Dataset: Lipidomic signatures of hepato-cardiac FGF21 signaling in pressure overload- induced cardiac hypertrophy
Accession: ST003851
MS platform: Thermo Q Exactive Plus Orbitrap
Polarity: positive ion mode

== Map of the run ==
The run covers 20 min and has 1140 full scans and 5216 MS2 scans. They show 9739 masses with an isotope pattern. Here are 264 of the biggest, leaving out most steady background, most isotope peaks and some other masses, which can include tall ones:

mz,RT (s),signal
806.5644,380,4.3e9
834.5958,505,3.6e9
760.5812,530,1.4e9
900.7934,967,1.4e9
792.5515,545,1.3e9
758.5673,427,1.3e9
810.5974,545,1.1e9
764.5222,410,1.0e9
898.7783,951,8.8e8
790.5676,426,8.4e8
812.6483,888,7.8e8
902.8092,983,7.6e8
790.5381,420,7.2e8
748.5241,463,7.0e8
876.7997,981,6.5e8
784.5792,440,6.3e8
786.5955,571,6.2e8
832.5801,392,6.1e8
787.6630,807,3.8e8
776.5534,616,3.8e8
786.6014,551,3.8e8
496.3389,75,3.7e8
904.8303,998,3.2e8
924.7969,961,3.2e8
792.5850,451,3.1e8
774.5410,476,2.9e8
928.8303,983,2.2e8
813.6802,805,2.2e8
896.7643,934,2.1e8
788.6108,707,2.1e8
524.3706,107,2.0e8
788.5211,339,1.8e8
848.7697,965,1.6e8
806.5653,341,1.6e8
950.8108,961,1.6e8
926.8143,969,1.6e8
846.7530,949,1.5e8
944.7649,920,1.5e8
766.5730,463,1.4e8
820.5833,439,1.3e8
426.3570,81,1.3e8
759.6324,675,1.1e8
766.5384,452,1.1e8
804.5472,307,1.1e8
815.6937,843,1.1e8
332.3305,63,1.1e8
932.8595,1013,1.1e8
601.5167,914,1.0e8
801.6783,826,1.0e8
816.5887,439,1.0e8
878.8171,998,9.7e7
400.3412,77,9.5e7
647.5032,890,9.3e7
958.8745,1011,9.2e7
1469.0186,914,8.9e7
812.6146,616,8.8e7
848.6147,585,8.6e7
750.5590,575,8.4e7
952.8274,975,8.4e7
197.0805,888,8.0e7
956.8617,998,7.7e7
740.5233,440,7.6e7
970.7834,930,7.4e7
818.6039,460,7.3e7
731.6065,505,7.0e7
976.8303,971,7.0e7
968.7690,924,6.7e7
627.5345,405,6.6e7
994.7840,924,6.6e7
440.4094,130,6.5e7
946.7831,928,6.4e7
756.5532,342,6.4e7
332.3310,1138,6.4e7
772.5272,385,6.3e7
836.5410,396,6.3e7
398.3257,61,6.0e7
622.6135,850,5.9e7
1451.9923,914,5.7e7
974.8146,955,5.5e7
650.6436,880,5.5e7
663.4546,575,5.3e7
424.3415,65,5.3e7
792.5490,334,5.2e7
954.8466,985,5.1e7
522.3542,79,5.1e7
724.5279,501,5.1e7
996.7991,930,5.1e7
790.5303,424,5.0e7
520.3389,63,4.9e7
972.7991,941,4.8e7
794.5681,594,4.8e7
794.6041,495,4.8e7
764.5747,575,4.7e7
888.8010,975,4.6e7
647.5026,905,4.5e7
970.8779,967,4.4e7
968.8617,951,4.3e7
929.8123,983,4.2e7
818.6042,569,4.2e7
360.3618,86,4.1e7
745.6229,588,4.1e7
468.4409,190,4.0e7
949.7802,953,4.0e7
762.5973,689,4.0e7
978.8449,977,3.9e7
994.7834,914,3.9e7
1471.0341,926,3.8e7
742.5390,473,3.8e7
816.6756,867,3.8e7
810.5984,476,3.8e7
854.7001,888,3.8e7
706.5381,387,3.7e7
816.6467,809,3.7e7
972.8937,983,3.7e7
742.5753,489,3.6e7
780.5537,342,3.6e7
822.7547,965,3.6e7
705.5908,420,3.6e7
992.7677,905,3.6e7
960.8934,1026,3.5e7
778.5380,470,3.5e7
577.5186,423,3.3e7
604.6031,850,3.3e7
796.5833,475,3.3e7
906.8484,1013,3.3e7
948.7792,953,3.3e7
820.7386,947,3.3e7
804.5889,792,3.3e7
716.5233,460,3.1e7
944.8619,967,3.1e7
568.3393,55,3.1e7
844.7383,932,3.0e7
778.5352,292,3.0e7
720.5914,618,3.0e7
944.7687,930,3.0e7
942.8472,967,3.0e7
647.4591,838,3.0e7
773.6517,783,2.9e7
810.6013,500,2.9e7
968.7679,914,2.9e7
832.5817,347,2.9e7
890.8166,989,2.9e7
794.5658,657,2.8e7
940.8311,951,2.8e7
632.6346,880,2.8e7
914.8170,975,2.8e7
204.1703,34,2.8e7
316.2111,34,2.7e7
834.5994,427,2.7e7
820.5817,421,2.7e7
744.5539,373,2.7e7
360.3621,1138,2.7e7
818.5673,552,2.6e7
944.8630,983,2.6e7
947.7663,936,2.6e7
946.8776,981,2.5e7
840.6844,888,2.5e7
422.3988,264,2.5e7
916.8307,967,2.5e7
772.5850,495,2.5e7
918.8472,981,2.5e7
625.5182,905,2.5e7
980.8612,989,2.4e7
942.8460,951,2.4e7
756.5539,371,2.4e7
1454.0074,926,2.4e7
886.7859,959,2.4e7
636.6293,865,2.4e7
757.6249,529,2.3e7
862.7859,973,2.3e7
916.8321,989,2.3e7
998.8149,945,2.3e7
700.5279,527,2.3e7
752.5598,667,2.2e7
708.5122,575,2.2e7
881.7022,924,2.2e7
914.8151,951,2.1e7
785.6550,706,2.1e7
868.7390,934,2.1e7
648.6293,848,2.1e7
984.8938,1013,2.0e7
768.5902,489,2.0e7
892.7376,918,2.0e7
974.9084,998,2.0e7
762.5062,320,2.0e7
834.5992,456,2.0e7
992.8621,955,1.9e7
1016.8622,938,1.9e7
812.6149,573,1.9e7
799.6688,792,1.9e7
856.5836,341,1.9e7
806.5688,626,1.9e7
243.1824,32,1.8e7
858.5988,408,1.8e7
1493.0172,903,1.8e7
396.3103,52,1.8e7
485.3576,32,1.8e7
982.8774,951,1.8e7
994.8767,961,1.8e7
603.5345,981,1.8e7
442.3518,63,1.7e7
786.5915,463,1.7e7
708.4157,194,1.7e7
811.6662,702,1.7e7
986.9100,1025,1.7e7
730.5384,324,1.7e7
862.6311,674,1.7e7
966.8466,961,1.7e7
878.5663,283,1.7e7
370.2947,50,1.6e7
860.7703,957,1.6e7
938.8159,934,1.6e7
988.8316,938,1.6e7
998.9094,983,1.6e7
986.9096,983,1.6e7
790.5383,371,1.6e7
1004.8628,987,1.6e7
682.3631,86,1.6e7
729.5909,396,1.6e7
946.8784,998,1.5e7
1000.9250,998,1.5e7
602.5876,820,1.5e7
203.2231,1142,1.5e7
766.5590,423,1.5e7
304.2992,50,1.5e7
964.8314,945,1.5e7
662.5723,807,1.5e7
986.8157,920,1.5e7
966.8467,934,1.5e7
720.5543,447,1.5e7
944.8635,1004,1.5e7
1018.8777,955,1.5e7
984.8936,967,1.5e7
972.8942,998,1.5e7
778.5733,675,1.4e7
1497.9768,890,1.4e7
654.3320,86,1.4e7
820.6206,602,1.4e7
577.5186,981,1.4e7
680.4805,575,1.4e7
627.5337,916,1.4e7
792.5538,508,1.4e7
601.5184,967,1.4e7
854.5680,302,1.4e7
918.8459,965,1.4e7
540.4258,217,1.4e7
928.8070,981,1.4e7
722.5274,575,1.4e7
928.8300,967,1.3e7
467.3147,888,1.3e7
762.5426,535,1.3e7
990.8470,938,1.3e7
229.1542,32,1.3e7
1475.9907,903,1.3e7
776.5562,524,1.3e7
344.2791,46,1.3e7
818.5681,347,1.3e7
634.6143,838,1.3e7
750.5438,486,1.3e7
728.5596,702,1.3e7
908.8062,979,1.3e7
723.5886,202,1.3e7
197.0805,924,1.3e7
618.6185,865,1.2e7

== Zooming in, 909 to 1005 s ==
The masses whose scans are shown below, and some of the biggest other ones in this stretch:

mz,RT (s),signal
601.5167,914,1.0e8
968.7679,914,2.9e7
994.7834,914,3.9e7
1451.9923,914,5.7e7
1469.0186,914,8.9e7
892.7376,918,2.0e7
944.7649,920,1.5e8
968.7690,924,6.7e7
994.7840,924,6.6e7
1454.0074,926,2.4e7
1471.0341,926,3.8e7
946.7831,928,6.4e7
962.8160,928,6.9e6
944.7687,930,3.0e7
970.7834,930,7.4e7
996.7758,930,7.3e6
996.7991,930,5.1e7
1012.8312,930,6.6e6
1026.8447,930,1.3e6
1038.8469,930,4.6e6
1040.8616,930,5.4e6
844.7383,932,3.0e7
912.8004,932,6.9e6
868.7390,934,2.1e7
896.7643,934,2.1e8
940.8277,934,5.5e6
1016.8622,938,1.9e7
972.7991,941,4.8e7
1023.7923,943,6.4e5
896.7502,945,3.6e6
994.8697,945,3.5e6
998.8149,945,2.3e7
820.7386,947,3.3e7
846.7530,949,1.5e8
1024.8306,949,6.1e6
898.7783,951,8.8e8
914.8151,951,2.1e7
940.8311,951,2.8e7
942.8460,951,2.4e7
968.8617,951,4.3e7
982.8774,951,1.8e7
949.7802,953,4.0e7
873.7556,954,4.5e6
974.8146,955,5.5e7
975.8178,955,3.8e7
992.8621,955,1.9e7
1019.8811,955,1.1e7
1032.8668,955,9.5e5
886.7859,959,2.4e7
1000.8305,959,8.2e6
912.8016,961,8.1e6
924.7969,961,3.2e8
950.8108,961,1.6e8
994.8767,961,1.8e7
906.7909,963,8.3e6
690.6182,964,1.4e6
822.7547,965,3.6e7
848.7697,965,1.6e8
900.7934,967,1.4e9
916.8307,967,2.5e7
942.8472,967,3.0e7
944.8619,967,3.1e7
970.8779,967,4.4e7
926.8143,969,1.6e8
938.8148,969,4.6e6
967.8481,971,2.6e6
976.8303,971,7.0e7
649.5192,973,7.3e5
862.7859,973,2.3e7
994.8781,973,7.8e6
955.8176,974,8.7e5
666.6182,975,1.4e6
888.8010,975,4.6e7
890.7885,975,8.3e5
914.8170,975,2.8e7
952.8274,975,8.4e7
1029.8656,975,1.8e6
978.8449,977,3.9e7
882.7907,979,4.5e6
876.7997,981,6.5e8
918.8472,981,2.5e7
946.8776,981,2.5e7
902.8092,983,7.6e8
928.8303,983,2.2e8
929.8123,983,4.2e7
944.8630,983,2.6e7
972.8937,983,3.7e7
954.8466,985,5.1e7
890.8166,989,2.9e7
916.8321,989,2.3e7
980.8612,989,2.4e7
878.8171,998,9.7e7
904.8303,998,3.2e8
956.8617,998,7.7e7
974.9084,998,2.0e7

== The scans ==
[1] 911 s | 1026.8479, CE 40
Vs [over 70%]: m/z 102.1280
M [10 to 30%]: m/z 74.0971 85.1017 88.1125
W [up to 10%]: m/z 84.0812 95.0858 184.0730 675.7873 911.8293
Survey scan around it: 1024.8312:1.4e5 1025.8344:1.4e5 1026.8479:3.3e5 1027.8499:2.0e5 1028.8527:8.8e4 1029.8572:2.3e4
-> By mass alone: 102.1280 C6H16N+, 88.1125 C5H14N+, 85.1017 C6H13+, 74.0971 C4H12N+. No formula scored well. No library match.

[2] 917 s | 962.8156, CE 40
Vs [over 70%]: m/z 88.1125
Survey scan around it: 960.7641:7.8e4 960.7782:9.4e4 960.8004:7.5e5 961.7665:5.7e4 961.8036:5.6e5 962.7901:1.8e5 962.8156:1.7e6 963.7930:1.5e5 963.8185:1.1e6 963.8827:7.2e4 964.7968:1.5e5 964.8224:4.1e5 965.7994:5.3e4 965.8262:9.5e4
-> Ion formula probably C62H108NO6+. Confidence 0.79.

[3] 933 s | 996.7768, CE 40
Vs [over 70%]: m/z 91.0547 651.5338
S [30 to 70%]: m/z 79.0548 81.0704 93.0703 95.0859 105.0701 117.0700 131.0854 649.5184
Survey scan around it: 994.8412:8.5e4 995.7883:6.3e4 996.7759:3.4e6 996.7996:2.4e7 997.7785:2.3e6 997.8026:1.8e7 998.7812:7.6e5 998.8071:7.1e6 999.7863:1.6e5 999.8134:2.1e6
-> Ion formula probably C65H104NO6+. The spectrum may be mixed.

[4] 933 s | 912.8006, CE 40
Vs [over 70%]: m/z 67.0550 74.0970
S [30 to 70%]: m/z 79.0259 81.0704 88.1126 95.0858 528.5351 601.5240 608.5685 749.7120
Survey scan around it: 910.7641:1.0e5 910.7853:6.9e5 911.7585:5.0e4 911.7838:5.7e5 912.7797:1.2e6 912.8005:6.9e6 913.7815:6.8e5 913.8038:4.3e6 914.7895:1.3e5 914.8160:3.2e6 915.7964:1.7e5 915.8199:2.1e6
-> Ion formula probably C58H106NO6+. Confidence 0.80.
Assigned peaks:
67.0550: C5H7+
81.0704: C6H9+
95.0858: C7H11+
528.5351: C33H70NO3+
601.5240: C39H69O4+

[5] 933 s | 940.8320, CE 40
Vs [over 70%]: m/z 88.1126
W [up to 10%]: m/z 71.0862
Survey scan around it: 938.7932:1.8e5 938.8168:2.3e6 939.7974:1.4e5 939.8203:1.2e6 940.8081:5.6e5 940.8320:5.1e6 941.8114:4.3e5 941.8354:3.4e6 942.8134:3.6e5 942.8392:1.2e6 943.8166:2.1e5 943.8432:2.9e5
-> Ion formula probably C60H110NO6+. Confidence 0.85. Likely class: Glycerolipids.

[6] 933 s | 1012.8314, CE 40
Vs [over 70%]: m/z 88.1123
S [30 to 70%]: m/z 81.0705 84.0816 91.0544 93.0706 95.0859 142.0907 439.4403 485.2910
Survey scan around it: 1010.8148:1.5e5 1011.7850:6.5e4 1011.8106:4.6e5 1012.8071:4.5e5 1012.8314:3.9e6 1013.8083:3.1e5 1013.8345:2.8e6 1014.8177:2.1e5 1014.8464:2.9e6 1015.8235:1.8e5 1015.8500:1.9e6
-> Ion formula probably C66H110NO6+. Confidence 0.80. Likely class: Glycerolipids.
Assigned peaks:
81.0705: C6H9+
91.0544: C7H7+
93.0706: C7H9+
95.0859: C7H11+
485.2910: C29H41O6+

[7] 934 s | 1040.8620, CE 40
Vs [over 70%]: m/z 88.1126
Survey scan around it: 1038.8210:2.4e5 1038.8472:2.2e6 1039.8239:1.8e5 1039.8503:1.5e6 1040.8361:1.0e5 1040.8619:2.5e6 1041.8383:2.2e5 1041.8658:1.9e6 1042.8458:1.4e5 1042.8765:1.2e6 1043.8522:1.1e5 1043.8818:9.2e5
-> Ion formula probably C66H115NNaO6+. This ion alone may not settle the call. Confidence 0.53.
Assigned peaks:
88.1126: C5H14N+

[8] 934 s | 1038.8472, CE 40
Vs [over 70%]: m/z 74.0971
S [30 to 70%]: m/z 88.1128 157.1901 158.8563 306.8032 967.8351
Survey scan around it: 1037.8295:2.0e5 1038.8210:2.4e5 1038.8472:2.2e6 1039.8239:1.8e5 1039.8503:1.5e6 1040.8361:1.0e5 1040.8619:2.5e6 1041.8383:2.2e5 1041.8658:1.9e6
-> Ion formula probably C68H112NO6+. This scan alone may not settle the call. Confidence 0.70.
Assigned peaks:
967.8351: C65H109NO4+•

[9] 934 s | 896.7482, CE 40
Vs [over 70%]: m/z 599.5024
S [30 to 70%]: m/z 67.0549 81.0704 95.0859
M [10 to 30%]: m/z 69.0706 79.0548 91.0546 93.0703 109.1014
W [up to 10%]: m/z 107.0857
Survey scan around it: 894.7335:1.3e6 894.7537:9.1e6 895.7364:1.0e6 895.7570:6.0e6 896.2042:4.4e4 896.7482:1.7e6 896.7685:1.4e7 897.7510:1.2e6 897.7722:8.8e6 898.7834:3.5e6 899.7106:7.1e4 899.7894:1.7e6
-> By mass alone: 109.1014 C8H13+, 107.0857 C8H11+, 95.0859 C7H11+, 93.0703 C7H9+, 91.0546 C7H7+, 81.0704 C6H9+, 79.0548 C6H7+, 69.0706 C5H9+, 67.0549 C5H7+. No formula scored well. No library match. The spectrum may be mixed.

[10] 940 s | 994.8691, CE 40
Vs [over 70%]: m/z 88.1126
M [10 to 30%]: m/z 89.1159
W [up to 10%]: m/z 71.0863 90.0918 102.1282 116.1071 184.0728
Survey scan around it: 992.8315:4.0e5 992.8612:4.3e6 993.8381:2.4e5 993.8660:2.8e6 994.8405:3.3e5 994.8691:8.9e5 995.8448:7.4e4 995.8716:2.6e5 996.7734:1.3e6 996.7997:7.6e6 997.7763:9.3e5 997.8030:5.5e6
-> By mass alone: 102.1282 C6H16N+, 88.1126 C5H14N+. No formula scored well. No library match.

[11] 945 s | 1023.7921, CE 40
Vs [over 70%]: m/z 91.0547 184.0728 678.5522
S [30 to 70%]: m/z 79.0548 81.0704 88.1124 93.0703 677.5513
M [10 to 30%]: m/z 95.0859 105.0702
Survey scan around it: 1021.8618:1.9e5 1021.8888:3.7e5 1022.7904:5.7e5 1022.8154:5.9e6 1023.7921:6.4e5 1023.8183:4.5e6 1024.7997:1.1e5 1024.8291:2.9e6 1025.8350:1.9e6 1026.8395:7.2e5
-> By mass alone: 105.0702 C8H9+, 95.0859 C7H11+, 93.0703 C7H9+, 91.0547 C7H7+, 88.1124 C5H14N+, 81.0704 C6H9+, 79.0548 C6H7+. No formula scored well. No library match. The spectrum may be mixed.

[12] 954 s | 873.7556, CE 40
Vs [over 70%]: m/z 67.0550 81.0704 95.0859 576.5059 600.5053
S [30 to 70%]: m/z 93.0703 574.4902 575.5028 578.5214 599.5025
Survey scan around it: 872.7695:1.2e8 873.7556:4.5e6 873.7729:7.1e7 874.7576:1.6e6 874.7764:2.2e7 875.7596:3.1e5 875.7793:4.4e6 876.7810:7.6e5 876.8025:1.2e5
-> By mass alone: 95.0859 C7H11+, 93.0703 C7H9+, 81.0704 C6H9+, 67.0550 C5H7+. No formula scored well. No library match. The spectrum may be mixed.

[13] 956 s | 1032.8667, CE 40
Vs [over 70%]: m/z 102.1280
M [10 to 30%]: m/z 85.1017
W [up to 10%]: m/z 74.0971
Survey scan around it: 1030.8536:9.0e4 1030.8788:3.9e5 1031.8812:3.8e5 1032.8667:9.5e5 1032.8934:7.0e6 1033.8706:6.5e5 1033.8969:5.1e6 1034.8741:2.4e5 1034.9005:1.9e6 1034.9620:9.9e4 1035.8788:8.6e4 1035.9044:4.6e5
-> By mass alone: 102.1280 C6H16N+, 85.1017 C6H13+. No formula scored well. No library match. The spectrum may be mixed.

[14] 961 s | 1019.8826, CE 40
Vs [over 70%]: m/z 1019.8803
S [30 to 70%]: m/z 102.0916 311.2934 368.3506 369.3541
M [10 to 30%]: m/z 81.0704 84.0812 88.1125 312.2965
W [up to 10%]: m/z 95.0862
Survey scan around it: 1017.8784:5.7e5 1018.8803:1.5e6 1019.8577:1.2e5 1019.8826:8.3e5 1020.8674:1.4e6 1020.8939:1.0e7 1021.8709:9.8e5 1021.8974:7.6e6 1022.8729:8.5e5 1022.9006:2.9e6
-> By mass alone: 95.0862 C7H11+, 88.1125 C5H14N+, 84.0812 C5H10N+, 81.0704 C6H9+. No formula scored well. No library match.

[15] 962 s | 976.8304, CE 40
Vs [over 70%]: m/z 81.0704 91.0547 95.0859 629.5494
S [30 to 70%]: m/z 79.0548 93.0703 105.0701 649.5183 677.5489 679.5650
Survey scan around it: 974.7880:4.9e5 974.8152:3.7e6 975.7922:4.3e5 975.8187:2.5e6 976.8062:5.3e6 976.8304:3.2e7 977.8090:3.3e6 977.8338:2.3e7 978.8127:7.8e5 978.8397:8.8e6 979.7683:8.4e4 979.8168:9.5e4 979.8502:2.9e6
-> Level 3: TG 60:8 | C63H106O6 | [M+NH4]+.
Assigned peaks:
79.0548: C6H7+
81.0704: C6H9+
91.0547: C7H7+
93.0703: C7H9+
95.0859: C7H11+
105.0701: C8H9+
629.5494: C41H73O4+
649.5183: C43H69O4+
677.5489: C45H73O4+
679.5650: C45H75O4+

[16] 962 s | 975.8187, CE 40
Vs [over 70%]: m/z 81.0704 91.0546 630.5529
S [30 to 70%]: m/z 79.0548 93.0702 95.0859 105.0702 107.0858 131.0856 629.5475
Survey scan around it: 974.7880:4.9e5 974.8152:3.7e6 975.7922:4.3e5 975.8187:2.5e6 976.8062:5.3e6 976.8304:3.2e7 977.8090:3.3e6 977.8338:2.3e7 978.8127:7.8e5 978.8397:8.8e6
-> Composition C63H108NO6+; not identified further. The selected precursor is its M+1 isotope peak. Confidence 0.98.

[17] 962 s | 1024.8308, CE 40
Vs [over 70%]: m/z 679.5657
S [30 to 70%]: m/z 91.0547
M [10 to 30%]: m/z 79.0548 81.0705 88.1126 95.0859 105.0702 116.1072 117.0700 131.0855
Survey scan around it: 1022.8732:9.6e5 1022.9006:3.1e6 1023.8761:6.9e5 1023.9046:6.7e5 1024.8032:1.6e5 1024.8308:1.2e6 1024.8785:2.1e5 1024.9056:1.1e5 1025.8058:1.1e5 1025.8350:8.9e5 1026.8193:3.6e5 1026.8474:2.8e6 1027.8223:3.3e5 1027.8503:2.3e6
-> Composition C67H110NO6+; not identified further. Confidence 0.98. Likely class: Glycerolipids.
Assigned peaks:
79.0548: C6H7+
81.0705: C6H9+
91.0547: C7H7+
95.0859: C7H11+
105.0702: C8H9+
117.0700: C9H9+
131.0855: C10H11+
679.5657: C45H75O4+

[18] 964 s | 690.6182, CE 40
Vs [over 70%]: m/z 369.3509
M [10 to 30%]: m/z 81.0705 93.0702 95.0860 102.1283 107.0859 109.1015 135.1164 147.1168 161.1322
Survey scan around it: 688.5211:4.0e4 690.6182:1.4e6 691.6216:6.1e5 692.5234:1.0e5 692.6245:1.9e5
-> Composition C47H80NO2+; not identified further. Confidence 1.00. Likely class: Steroids and steroid derivatives.
Assigned peaks:
81.0705: C6H9+
93.0702: C7H9+
95.0860: C7H11+
107.0859: C8H11+
109.1015: C8H13+
135.1164: C10H15+
147.1168: C11H15+
161.1322: C12H17+
369.3509: C27H45+

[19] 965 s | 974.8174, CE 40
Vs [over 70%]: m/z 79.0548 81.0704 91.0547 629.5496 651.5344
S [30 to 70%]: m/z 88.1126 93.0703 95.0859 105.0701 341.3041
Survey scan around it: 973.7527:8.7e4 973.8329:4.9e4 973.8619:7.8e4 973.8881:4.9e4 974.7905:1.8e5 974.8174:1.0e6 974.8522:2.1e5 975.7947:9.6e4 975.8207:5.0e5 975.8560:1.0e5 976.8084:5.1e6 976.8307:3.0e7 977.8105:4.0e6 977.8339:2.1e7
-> Composition C63H108NO6+; not identified further. Confidence 1.00. Likely class: Glycerolipids.
Assigned peaks:
79.0548: C6H7+
81.0704: C6H9+
91.0547: C7H7+
93.0703: C7H9+
95.0859: C7H11+
105.0701: C8H9+
341.3041: C21H41O3+
629.5496: C41H73O4+
651.5344: C43H71O4+

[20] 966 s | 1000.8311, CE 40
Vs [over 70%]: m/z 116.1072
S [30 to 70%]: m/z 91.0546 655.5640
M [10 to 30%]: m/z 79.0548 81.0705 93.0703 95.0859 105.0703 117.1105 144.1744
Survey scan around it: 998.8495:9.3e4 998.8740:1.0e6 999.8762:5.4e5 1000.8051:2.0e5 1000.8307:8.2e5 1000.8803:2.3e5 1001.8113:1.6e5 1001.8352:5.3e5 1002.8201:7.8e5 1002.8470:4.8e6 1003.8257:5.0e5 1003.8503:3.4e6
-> Composition C65H110NO6+; not identified further. Confidence 0.98. Likely class: Glycerolipids.
Assigned peaks:
79.0548: C6H7+
81.0705: C6H9+
91.0546: C7H7+
93.0703: C7H9+
95.0859: C7H11+
105.0703: C8H9+

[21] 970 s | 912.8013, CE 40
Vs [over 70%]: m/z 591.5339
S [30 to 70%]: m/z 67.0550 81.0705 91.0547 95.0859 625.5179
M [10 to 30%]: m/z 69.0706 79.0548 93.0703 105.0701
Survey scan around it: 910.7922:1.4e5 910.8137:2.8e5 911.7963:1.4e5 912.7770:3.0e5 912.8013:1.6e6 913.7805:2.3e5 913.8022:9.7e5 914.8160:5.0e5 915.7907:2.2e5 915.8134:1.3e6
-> Lipid: TG 55:5 (C58H102O6, [M+NH4]+).
Assigned peaks:
67.0550: C5H7+
69.0706: C5H9+
79.0548: C6H7+
81.0705: C6H9+
91.0547: C7H7+
93.0703: C7H9+
95.0859: C7H11+
105.0701: C8H9+
591.5339: C38H71O4+
625.5179: C41H69O4+

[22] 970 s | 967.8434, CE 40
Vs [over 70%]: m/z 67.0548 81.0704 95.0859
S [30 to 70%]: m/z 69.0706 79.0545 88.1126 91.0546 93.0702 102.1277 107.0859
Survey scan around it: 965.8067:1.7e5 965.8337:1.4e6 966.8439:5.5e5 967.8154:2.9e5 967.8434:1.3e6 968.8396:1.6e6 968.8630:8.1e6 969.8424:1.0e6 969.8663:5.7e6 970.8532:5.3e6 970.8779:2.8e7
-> By mass alone: 107.0859 C8H11+, 102.1277 C6H16N+, 95.0859 C7H11+, 93.0702 C7H9+, 91.0546 C7H7+, 88.1126 C5H14N+, 81.0704 C6H9+, 79.0545 C6H7+, 69.0706 C5H9+, 67.0548 C5H7+. No formula scored well. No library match.

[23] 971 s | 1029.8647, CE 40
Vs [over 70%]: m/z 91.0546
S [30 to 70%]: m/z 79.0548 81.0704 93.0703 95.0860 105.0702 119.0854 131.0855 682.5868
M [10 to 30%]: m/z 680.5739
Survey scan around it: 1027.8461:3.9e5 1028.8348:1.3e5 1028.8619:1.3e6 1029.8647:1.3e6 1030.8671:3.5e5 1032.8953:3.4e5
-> Ion formula probably C67H114NO6+.

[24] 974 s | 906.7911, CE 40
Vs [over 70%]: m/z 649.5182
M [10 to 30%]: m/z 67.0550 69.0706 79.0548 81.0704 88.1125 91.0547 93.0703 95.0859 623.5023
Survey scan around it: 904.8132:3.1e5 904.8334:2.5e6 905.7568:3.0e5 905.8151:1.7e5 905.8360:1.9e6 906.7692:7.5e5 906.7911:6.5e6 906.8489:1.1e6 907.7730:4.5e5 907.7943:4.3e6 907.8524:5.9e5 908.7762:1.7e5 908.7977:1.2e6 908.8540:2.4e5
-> Composition C59H104NO5+; not identified further. This ion alone may not settle the call. Confidence 0.98.
Assigned peaks:
67.0550: C5H7+
69.0706: C5H9+
79.0548: C6H7+
81.0704: C6H9+
88.1125: C5H14N+
91.0547: C7H7+
93.0703: C7H9+
95.0859: C7H11+
623.5023: C41H67O4+
649.5182: C43H69O4+

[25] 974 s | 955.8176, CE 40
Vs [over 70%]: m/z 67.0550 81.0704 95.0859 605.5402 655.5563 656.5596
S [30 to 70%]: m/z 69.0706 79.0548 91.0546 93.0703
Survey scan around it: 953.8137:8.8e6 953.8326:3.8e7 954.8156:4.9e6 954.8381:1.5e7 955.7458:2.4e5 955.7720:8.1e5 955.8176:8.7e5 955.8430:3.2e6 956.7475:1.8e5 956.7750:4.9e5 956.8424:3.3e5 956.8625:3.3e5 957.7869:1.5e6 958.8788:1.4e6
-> By mass alone: 95.0859 C7H11+, 93.0703 C7H9+, 91.0546 C7H7+, 81.0704 C6H9+, 79.0548 C6H7+, 69.0706 C5H9+, 67.0550 C5H7+. No formula scored well. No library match. The spectrum may be mixed.

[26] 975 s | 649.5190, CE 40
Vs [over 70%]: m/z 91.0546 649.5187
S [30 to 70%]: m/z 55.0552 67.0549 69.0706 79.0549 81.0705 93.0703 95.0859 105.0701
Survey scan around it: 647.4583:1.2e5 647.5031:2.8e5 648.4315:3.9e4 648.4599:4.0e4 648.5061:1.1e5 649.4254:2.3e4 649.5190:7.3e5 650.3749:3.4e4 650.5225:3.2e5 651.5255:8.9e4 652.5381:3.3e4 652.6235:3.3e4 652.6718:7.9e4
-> Ion C43H69O4+, likely [M+H-H2O]+ of C43H70O5; structure open. Confidence 0.88. Likely class: Glycerolipids.
Assigned peaks:
55.0552: C4H7+
67.0549: C5H7+
69.0706: C5H9+
79.0549: C6H7+
81.0705: C6H9+
91.0546: C7H7+
93.0703: C7H9+
95.0859: C7H11+
105.0701: C8H9+
649.5187: C43H69O4+ precursor

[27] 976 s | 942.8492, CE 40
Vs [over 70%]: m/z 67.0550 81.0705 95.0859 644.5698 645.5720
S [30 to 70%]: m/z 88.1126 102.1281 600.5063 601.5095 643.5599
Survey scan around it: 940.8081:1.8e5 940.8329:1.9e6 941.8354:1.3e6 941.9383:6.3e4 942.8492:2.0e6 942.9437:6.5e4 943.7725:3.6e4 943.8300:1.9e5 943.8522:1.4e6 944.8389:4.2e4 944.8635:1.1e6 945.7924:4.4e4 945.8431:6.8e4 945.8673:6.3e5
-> Composition C60H112NO6+; not identified further. Confidence 0.93. Likely class: Glycerolipids.
Assigned peaks:
67.0550: C5H7+
81.0705: C6H9+
95.0859: C7H11+
601.5095: C38H67NO4+•
645.5720: C41H75NO4+•

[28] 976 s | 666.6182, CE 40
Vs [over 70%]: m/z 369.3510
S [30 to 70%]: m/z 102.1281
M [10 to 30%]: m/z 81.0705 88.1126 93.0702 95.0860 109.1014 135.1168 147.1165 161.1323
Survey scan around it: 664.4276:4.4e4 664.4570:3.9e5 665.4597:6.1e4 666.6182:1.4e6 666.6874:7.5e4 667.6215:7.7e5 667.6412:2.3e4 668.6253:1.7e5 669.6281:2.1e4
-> Composition C45H80NO2+; not identified further. Confidence 1.00. Likely class: Steroids and steroid derivatives.
Assigned peaks:
81.0705: C6H9+
93.0702: C7H9+
95.0860: C7H11+
109.1014: C8H13+
135.1168: C10H15+
147.1165: C11H15+
161.1323: C12H17+
369.3510: C27H45+

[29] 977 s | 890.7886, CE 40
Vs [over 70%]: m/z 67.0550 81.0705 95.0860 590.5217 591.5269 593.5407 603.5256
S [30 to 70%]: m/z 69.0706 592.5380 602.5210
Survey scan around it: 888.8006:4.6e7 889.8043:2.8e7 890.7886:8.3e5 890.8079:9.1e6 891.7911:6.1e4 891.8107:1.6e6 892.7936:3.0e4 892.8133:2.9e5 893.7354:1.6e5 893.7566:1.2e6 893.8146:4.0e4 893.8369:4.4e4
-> By mass alone: 95.0860 C7H11+, 81.0705 C6H9+, 69.0706 C5H9+, 67.0550 C5H7+. No formula scored well. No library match. The spectrum may be mixed.

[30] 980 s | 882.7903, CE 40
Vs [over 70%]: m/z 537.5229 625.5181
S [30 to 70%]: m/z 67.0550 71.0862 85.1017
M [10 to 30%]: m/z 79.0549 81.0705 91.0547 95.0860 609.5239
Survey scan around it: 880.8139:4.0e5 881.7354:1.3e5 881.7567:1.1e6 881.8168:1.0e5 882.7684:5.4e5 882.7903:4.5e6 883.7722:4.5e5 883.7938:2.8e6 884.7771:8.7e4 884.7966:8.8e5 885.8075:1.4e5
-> Ion formula probably C57H104NO5+.
Assigned peaks:
67.0550: C5H7+
71.0862: C5H11+
79.0549: C6H7+
81.0705: C6H9+
85.1017: C6H13+
91.0547: C7H7+
95.0860: C7H11+
537.5229: C35H69O3+
609.5239: C41H69O3+
625.5181: C41H69O4+

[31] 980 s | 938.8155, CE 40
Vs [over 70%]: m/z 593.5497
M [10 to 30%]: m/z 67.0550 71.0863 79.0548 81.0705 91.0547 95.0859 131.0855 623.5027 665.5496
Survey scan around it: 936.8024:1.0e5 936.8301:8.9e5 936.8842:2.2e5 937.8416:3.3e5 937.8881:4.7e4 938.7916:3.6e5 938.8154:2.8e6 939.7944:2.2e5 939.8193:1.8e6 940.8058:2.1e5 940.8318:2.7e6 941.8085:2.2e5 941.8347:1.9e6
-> Composition C58H109NNaO6+; not identified further. This ion alone may not settle the call. Confidence 0.98.
Assigned peaks:
67.0550: C5H7+
71.0863: C5H11+
79.0548: C6H7+
81.0705: C6H9+
91.0547: C7H7+
95.0859: C7H11+
131.0855: C10H11+
623.5027: C39H68NaO4+
665.5496: C42H74NaO4+

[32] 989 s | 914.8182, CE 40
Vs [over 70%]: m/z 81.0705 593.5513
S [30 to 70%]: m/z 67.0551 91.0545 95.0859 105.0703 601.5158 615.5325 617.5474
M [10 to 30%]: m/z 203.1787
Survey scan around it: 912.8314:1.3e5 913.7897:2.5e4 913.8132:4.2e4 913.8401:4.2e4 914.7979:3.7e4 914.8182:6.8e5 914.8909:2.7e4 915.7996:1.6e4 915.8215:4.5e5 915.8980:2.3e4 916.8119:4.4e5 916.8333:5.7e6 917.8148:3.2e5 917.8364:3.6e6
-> Composition C58H108NO6+; not identified further. Confidence 0.95. Likely class: Glycerolipids.
Assigned peaks:
67.0551: C5H7+
81.0705: C6H9+
91.0545: C7H7+
95.0859: C7H11+
105.0703: C8H9+
593.5513: C38H73O4+

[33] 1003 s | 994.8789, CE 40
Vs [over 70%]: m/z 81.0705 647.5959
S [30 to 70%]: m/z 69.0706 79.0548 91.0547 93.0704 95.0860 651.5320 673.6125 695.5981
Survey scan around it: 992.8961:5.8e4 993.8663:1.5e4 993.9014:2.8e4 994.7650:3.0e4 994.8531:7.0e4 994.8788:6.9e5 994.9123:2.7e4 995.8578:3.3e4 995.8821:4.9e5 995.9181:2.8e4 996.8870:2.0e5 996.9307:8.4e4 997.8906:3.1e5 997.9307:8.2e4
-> Composition C64H116NO6+; not identified further. Confidence 0.99. Likely class: Glycerolipids.
Assigned peaks:
69.0706: C5H9+
79.0548: C6H7+
81.0705: C6H9+
91.0547: C7H7+
93.0704: C7H9+
95.0860: C7H11+
647.5959: C42H79O4+
673.6125: C44H81O4+
695.5981: C46H79O4+

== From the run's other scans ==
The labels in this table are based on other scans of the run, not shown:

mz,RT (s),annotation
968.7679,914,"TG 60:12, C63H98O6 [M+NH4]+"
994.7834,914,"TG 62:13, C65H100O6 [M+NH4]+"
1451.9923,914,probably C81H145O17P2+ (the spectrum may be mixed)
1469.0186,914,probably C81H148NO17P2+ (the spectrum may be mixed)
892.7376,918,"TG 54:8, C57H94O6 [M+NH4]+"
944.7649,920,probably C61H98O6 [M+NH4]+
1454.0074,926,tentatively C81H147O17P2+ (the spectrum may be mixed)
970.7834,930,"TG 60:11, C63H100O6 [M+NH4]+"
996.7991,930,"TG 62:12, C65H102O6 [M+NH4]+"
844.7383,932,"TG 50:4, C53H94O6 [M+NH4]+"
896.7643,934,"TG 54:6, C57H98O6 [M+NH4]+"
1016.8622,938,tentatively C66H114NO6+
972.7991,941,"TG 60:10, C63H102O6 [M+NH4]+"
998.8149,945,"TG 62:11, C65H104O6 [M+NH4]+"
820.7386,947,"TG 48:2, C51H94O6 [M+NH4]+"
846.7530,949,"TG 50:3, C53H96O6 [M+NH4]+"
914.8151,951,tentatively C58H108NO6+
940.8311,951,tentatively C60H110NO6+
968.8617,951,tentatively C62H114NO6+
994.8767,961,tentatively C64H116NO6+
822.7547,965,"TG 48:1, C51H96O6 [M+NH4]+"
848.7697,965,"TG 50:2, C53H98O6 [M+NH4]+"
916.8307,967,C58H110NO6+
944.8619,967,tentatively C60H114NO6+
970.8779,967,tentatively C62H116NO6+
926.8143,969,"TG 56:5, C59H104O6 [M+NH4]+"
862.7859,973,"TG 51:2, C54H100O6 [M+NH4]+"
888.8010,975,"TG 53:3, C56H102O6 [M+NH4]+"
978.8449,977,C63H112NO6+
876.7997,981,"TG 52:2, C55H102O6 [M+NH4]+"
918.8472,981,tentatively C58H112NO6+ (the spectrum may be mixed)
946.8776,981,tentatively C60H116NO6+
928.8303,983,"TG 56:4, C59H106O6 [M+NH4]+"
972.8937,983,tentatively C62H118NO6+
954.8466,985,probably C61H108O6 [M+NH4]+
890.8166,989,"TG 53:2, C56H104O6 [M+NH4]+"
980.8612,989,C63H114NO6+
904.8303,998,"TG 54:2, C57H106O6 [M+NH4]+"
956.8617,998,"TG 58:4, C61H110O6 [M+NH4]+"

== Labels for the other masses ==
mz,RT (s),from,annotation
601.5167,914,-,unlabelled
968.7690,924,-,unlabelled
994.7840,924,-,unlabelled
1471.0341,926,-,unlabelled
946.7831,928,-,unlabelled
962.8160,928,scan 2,tentatively C62H108NO6+
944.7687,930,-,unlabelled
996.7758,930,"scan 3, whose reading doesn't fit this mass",unlabelled
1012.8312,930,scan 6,tentatively C66H110NO6+
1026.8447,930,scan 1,unlabelled
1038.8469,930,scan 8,tentatively C68H112NO6+
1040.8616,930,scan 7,tentatively C66H115NNaO6+
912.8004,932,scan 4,tentatively C58H106NO6+
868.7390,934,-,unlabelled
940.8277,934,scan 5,tentatively C60H110NO6+
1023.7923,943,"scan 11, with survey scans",probably an isotope peak of 1022.7902
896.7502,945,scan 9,unlabelled
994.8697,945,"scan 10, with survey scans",probably an isotope peak of 992.8621
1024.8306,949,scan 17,C67H110NO6+
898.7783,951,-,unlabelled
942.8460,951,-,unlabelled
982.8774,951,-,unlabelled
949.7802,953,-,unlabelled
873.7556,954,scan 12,unlabelled
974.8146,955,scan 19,C63H108NO6+
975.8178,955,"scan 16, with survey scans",probably an isotope peak of 974.8146
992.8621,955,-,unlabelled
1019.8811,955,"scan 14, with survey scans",probably an isotope peak of 1018.8777
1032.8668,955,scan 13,unlabelled
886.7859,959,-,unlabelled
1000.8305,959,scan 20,C65H110NO6+
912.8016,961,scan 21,"TG 55:5, C58H102O6 [M+NH4]+"
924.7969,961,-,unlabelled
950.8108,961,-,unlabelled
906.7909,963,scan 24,probably C59H104NO5+
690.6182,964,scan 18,C47H80NO2+
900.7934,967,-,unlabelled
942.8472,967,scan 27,C60H112NO6+
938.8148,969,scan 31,probably C58H109NNaO6+
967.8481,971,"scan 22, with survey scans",probably an isotope peak of 966.8464
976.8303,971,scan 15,"TG 60:8, C63H106O6 [M+NH4]+"
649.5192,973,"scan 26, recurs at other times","probably C43H70O5 [M+H-H2O]+ (perhaps background, or a peak's tail)"
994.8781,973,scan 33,C64H116NO6+
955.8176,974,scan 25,unlabelled
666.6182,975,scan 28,C45H80NO2+
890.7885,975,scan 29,unlabelled
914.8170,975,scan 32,C58H108NO6+
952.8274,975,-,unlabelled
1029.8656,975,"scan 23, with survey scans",probably an isotope peak of 1028.8623
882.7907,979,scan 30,tentatively C57H104NO5+
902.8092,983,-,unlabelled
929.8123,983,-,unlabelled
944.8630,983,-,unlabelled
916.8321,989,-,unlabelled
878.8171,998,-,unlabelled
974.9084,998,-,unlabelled